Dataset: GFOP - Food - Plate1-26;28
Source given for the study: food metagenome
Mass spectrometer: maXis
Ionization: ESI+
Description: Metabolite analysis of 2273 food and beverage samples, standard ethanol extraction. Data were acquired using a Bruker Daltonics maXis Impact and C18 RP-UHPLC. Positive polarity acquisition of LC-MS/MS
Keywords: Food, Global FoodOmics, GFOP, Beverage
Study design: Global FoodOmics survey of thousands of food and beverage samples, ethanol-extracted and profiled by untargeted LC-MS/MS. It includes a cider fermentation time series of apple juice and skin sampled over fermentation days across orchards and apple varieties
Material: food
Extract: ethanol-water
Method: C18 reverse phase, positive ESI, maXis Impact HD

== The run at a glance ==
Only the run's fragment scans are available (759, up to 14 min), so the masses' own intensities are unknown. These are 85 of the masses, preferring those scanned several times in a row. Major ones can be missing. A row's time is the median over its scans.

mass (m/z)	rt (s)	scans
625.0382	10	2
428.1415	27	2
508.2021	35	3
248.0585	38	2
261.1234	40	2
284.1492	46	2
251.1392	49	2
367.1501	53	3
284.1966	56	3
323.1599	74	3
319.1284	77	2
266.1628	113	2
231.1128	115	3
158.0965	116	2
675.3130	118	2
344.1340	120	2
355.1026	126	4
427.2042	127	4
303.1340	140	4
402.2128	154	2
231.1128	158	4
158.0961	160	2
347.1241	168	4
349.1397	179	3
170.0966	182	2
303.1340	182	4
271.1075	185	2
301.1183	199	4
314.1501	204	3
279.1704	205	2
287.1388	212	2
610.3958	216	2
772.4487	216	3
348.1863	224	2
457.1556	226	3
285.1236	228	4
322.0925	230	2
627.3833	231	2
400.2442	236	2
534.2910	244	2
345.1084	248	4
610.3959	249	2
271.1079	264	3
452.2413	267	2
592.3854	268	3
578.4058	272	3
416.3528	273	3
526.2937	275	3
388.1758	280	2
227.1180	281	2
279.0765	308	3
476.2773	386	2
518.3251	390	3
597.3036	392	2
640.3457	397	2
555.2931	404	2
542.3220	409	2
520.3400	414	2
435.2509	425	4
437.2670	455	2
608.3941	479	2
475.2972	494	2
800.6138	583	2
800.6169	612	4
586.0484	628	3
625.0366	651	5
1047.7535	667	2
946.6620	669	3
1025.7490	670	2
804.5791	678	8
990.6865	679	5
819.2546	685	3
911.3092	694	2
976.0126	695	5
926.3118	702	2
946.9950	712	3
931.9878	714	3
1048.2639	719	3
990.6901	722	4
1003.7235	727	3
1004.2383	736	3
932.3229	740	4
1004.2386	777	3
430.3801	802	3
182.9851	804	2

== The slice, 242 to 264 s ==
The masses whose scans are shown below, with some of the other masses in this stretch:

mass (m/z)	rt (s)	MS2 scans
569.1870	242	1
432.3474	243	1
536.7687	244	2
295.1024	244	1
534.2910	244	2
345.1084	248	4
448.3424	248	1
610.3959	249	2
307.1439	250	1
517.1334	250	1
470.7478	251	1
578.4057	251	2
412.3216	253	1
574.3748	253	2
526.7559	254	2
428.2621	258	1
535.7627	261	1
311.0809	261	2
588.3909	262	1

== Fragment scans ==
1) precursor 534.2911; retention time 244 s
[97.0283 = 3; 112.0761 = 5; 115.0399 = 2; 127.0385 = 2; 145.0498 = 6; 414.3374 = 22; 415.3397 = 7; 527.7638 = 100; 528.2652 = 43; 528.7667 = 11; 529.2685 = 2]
Tentative composition C25H44NO11+. Some main peaks are unassigned, so the spectrum may be mixed.

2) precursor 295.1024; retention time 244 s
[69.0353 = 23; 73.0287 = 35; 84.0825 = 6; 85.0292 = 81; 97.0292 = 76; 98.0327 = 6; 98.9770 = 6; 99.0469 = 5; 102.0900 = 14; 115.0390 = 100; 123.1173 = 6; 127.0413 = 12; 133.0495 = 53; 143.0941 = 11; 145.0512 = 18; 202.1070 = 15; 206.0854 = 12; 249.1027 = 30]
Composition C11H19O9+; not identified further. Estimated probability 1.00.
Annotated peaks:
  73.0287: C3H5O2+
  85.0292: C4H5O2+
  97.0292: C5H5O2+
  115.0390: C5H7O3+
  133.0495: C5H9O4+

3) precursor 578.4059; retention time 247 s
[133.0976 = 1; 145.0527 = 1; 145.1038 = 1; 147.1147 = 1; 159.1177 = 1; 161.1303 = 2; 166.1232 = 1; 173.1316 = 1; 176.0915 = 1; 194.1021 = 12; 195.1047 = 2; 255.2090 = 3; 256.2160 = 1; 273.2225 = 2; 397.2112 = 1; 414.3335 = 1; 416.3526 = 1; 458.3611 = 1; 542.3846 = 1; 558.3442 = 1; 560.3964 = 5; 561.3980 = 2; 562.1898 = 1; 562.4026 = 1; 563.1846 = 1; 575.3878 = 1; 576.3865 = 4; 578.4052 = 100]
Ion C33H56NO7+, likely [M+H]+ of C33H55NO7; structure open. Estimated probability 0.76.
Annotated peaks:
  159.1177: C12H15+
  166.1232: C10H16NO+
  176.0915: C7H14NO4+
  194.1021: C7H16NO5+
  273.2225: C19H29O+
  416.3526: C27H46NO2+
  542.3846: C33H52NO5+
  560.3964: C33H54NO6+
  578.4052: precursor
Structure candidates for C33H55NO7 [M+H]+, most likely first:
  Capsicastrine, CC1CCC(C(C)C2C(O)CC3C4CC=C5CC(OC6OC(CO)C(O)C(O)C6O)CCC5(C)C4CCC32C)NC1 0.23
  CC1CCC2(NC1)OC1CC3C4CCC5CC(OC6OC(CO)C(O)C(O)C6O)CCC5(C)C4CCC3(C)C1C2C 0.23
  not listed 0.54

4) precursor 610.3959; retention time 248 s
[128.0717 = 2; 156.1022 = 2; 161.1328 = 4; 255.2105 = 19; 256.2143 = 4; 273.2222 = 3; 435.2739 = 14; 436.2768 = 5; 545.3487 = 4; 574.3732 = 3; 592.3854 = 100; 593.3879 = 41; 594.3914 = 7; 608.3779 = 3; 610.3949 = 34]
Ion C33H56NO9+, likely [M+H]+ of C33H55NO9; structure open. Estimated probability 0.95. Likely class: Steroids and steroid derivatives.
Annotated peaks:
  255.2105: C19H27+
  435.2739: C25H39O6+
  592.3854: C33H54NO8+
  610.3949: precursor
Structure candidates for C33H55NO9 [M+H]+, most likely first:
  CC1C2C(CC3C4CCC5CC(OC6OC(CO)C(O)C(O)C6O)CCC5(C)C4CCC32C)OC12NCC(CO)CC2O (in silico) 0.18
  not listed 0.82

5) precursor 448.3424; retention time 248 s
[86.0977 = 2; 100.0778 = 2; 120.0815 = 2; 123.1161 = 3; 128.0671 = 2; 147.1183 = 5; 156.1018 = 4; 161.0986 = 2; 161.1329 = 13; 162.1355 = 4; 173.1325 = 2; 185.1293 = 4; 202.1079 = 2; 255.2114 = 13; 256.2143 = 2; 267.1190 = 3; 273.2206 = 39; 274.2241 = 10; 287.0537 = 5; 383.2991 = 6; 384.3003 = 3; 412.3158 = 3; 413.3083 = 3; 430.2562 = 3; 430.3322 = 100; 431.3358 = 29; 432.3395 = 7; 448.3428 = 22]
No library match. Candidate ion formulas, none certain: C27H46NO4+ 0.97. Top candidate: [M+H]+ of C27H45NO4. Assuming C27H46NO4+: assigned product ions: 430.3322 C27H44NO3+, 273.2206 C19H29O+, 255.2114 C19H27+, 161.1329 C12H17+, 156.1018 C8H14NO2+. Losses from the precursor: H2O to 430.3322.

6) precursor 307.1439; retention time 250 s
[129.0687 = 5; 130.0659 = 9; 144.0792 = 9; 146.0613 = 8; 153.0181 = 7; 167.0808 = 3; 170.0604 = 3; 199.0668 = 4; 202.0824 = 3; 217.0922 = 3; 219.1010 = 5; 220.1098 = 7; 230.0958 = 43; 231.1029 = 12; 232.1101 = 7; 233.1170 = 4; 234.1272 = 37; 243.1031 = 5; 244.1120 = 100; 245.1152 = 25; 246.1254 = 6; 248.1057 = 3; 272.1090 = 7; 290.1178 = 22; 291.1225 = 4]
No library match. Candidate ion formulas, none certain: C19H19N2O2+ 0.87; C11H23N4O4S+ 0.13. Assuming C19H19N2O2+: fragments: 290.1178 C19H16NO2+, 244.1120 C18H14N+, 234.1272 C17H16N+, 230.0958 C17H12N+, 130.0659 C9H8N+. Losses from the precursor: NH3 to 290.1178.

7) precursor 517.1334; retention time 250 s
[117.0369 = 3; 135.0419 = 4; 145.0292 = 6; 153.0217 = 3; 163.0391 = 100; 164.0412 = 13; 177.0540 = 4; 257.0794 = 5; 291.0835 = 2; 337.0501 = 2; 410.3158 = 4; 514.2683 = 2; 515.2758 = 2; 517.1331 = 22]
Putatively 3,4-di-O-caffeoylquinic acid (C25H24O12, [M+H]+): O=C(C=Cc1ccc(O)c(O)c1)OC1CC(O)(C(=O)O)CC(O)C1OC(=O)C=Cc1ccc(O)c(O)c1 Could also be Cynarin (O=C(C=Cc1ccc(O)c(O)c1)OC1CC(OC(=O)C=Cc2ccc(O)c(O)c2)(C(=O)O)CC(O)C1O).
Annotated peaks:
  145.0292: C9H5O2+
  163.0391: C9H7O3+
  517.1331: precursor

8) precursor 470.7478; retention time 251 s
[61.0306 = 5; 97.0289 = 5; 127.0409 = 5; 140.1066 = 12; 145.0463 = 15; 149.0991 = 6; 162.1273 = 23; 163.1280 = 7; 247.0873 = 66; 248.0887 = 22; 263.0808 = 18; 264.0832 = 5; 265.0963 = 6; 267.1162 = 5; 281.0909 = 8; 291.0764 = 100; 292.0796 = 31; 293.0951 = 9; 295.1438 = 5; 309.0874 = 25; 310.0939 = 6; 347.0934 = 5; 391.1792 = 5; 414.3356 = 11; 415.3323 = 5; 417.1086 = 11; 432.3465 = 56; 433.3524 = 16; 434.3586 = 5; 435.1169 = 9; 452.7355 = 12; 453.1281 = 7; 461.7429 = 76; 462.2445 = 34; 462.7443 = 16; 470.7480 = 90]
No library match. Formula: undetermined. Small ions: 162.1273 C11H16N+, 97.0289 C5H5O2+.

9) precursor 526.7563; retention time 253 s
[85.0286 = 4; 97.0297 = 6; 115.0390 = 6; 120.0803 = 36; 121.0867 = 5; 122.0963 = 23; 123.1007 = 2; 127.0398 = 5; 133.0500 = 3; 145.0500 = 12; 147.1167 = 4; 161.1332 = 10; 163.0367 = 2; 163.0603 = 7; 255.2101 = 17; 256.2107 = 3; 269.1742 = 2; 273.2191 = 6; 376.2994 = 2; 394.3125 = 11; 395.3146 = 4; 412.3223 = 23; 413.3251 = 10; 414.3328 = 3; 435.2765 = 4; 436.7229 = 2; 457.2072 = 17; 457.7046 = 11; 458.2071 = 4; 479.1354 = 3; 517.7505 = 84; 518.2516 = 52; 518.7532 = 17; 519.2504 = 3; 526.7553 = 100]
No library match. Formula: undetermined. Small ions: 163.0603 C6H11O5+, 161.1332 C12H17+, 145.0500 C6H9O4+, 122.0963 C8H12N+, 120.0803 C8H10N+, 115.0390 C5H7O3+, 85.0286 C4H5O2+.

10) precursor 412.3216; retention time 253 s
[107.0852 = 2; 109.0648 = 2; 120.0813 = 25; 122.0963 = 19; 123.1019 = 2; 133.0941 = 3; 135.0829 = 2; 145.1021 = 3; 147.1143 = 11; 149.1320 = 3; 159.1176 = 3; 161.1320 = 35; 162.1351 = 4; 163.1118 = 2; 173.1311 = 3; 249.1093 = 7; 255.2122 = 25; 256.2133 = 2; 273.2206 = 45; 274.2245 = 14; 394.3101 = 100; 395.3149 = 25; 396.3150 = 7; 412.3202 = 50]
Composition C27H42NO2+; not identified further. Estimated probability 1.00. Likely class: Steroids and steroid derivatives.
Annotated peaks:
  120.0813: C8H10N+
  122.0963: C8H12N+
  161.1320: C12H17+
  273.2206: C19H29O+
  394.3101: C27H40NO+
  412.3202: precursor

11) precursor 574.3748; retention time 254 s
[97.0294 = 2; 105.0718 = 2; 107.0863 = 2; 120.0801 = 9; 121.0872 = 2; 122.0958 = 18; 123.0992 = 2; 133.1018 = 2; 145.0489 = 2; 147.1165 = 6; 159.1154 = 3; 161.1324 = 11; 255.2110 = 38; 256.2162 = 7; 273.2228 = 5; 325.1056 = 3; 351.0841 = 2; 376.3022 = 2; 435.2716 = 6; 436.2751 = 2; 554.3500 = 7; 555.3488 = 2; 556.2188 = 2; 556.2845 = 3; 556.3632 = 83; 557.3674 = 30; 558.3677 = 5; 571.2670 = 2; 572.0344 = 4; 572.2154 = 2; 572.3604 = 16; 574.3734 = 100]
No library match. Formula: undetermined. Losses from the precursor: H2O to 556.3632. Small ions: 161.1324 C12H17+, 147.1165 C11H15+.

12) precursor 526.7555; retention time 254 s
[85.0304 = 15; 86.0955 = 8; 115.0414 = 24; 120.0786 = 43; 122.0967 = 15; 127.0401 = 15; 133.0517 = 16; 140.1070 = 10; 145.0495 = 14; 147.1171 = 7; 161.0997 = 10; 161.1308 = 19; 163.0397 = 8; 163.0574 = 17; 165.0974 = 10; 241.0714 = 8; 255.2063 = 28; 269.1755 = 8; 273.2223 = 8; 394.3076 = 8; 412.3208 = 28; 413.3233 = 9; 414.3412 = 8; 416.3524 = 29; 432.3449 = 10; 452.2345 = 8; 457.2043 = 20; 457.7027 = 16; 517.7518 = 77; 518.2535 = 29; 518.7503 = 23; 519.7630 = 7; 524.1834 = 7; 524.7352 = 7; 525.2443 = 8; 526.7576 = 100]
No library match. Formula: undetermined. Small ions: 147.1171 C11H15+, 140.1070 C8H14NO+, 122.0967 C8H12N+.

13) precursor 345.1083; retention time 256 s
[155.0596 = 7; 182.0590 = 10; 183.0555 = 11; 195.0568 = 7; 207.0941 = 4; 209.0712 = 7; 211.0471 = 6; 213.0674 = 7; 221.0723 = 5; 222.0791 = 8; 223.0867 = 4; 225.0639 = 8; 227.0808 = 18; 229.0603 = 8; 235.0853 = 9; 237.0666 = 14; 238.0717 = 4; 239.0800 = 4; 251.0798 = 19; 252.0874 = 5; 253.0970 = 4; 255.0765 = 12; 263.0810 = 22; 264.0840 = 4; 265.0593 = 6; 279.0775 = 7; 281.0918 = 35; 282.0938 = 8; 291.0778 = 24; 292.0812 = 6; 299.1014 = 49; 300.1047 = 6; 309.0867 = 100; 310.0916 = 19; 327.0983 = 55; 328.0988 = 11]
Ion C17H17N2O6+, likely [M+H]+ of C17H16N2O6; structure open. Estimated probability 0.99. Likely class: Harmala alkaloids.
Annotated peaks:
  155.0596: C10H7N2+
  183.0555: C11H7N2O+
  209.0712: C13H9N2O+
  223.0867: C14H11N2O+
  227.0808: C13H11N2O2+
  229.0603: C12H9N2O3+
  237.0666: C14H9N2O2+
  251.0798: C12H13NO5+•
  252.0874: C12H14NO5+
  255.0765: C14H11N2O3+
  263.0810: C16H11N2O2+
  279.0775: C16H11N2O3+
  281.0918: C16H13N2O3+
  291.0778: C17H11N2O3+
  309.0867: C17H13N2O4+
  327.0983: C17H15N2O5+

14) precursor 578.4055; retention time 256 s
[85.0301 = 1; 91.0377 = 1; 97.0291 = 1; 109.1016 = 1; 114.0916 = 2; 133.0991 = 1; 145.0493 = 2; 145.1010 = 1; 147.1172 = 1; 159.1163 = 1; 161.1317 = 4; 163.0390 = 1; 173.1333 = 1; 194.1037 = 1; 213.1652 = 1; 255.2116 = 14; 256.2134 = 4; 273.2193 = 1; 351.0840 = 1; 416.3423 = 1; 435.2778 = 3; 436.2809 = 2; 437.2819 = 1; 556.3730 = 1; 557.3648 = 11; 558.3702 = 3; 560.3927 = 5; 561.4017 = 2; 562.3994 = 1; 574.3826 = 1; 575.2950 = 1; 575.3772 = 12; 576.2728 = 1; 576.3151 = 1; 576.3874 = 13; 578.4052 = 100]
Tentative composition C33H56NO7+.

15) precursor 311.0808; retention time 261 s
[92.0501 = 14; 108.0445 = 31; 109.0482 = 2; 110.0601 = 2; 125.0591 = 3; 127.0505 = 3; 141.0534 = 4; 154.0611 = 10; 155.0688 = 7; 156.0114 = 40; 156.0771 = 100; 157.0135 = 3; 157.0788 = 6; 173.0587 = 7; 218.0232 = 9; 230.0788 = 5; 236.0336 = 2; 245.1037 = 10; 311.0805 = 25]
[M+H]+ of C12H14N4O4S, probably Sulfadimethoxine, COc1cc(NS(=O)(=O)c2ccc(N)cc2)nc(OC)n1. Estimated probability 0.79.
Annotated peaks:
  92.0501: C6H6N+ (*c1ccc(N)cc1)
  108.0445: C6H6NO+
  154.0611: C6H8N3O2+ (*Nc1cc(OC)nc(OC)n1)
  156.0114: C6H6NO2S+ (*S(=O)(=O)c1ccc(N)cc1)
  156.0771: C6H10N3O2+ (*Nc1cc(OC)nc(OC)n1)
  218.0232: C6H8N3O4S+ (*S(=O)(=O)Nc1cc(OC)nc(OC)n1)
  245.1037: C12H13N4O2+
  311.0805: precursor
Structure candidates for C12H14N4O4S [M+H]+, most likely first:
  Sulfadimethoxine, COc1cc(NS(=O)(=O)c2ccc(N)cc2)nc(OC)n1 0.79
  sulphamoprine, COc1cc(OC)nc(NS(=O)(=O)c2ccc(N)cc2)n1 0.09
  Sulfadoxine, COc1ncnc(NS(=O)(=O)c2ccc(N)cc2)c1OC 0.05
  not listed 0.07

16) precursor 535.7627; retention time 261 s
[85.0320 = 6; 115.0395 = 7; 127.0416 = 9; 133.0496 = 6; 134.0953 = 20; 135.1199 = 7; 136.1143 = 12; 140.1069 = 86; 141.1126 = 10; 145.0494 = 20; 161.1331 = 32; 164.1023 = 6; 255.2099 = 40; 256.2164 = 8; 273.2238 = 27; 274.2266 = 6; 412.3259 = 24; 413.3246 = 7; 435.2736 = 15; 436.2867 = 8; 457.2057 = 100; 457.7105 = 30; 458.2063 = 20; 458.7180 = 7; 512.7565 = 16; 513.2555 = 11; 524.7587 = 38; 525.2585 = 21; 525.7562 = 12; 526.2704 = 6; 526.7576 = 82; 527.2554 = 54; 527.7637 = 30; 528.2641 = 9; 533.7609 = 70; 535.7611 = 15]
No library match. Formula: undetermined. Small ions: 161.1331 C12H17+, 140.1069 C8H14NO+, 133.0496 C5H9O4+, 115.0395 C5H7O3+.

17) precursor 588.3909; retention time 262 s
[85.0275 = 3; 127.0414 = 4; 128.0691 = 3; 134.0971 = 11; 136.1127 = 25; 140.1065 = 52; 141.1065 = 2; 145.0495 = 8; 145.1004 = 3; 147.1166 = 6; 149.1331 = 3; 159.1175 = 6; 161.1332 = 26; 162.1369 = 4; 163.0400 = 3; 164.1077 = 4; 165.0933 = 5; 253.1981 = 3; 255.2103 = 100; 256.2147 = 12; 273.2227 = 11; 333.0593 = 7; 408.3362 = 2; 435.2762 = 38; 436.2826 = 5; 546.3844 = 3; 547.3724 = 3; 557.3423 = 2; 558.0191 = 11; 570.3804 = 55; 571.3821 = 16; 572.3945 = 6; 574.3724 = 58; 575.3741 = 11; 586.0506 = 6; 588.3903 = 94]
Tentative composition C34H54NO7+. Estimated probability 0.52.
Annotated peaks:
  134.0971: C9H12N+
  136.1127: C9H14N+
  140.1065: C8H14NO+
  145.0495: C6H9O4+
  147.1166: C11H15+
  159.1175: C12H15+
  161.1332: C12H17+
  255.2103: C19H27+
  435.2762: C25H39O6+
  570.3804: C34H52NO6+
  574.3724: C33H52NO7+
  588.3903: precursor

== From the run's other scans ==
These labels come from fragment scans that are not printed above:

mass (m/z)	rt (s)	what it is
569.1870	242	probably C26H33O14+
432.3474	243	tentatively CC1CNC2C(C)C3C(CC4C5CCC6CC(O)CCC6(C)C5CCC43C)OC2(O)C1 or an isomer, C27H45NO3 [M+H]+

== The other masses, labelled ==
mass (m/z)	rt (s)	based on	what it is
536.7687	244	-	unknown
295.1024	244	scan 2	C11H19O9+
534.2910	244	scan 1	tentatively C25H44NO11+ (the spectrum may be mixed)
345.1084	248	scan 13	probably C17H16N2O6 [M+H]+
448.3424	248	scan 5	unknown
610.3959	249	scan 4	probably C33H55NO9 [M+H]+
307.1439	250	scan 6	unknown
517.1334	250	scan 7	putatively 3,4-di-O-caffeoylquinic acid or an isomer, C25H24O12 [M+H]+
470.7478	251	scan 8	unknown
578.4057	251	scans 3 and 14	probably C33H55NO7 [M+H]+
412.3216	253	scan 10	C27H42NO2+
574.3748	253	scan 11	unknown
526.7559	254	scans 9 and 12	unknown
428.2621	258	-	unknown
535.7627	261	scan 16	unknown
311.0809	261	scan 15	likely Sulfadimethoxine, C12H14N4O4S [M+H]+, often an added standard
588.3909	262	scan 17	tentatively C34H54NO7+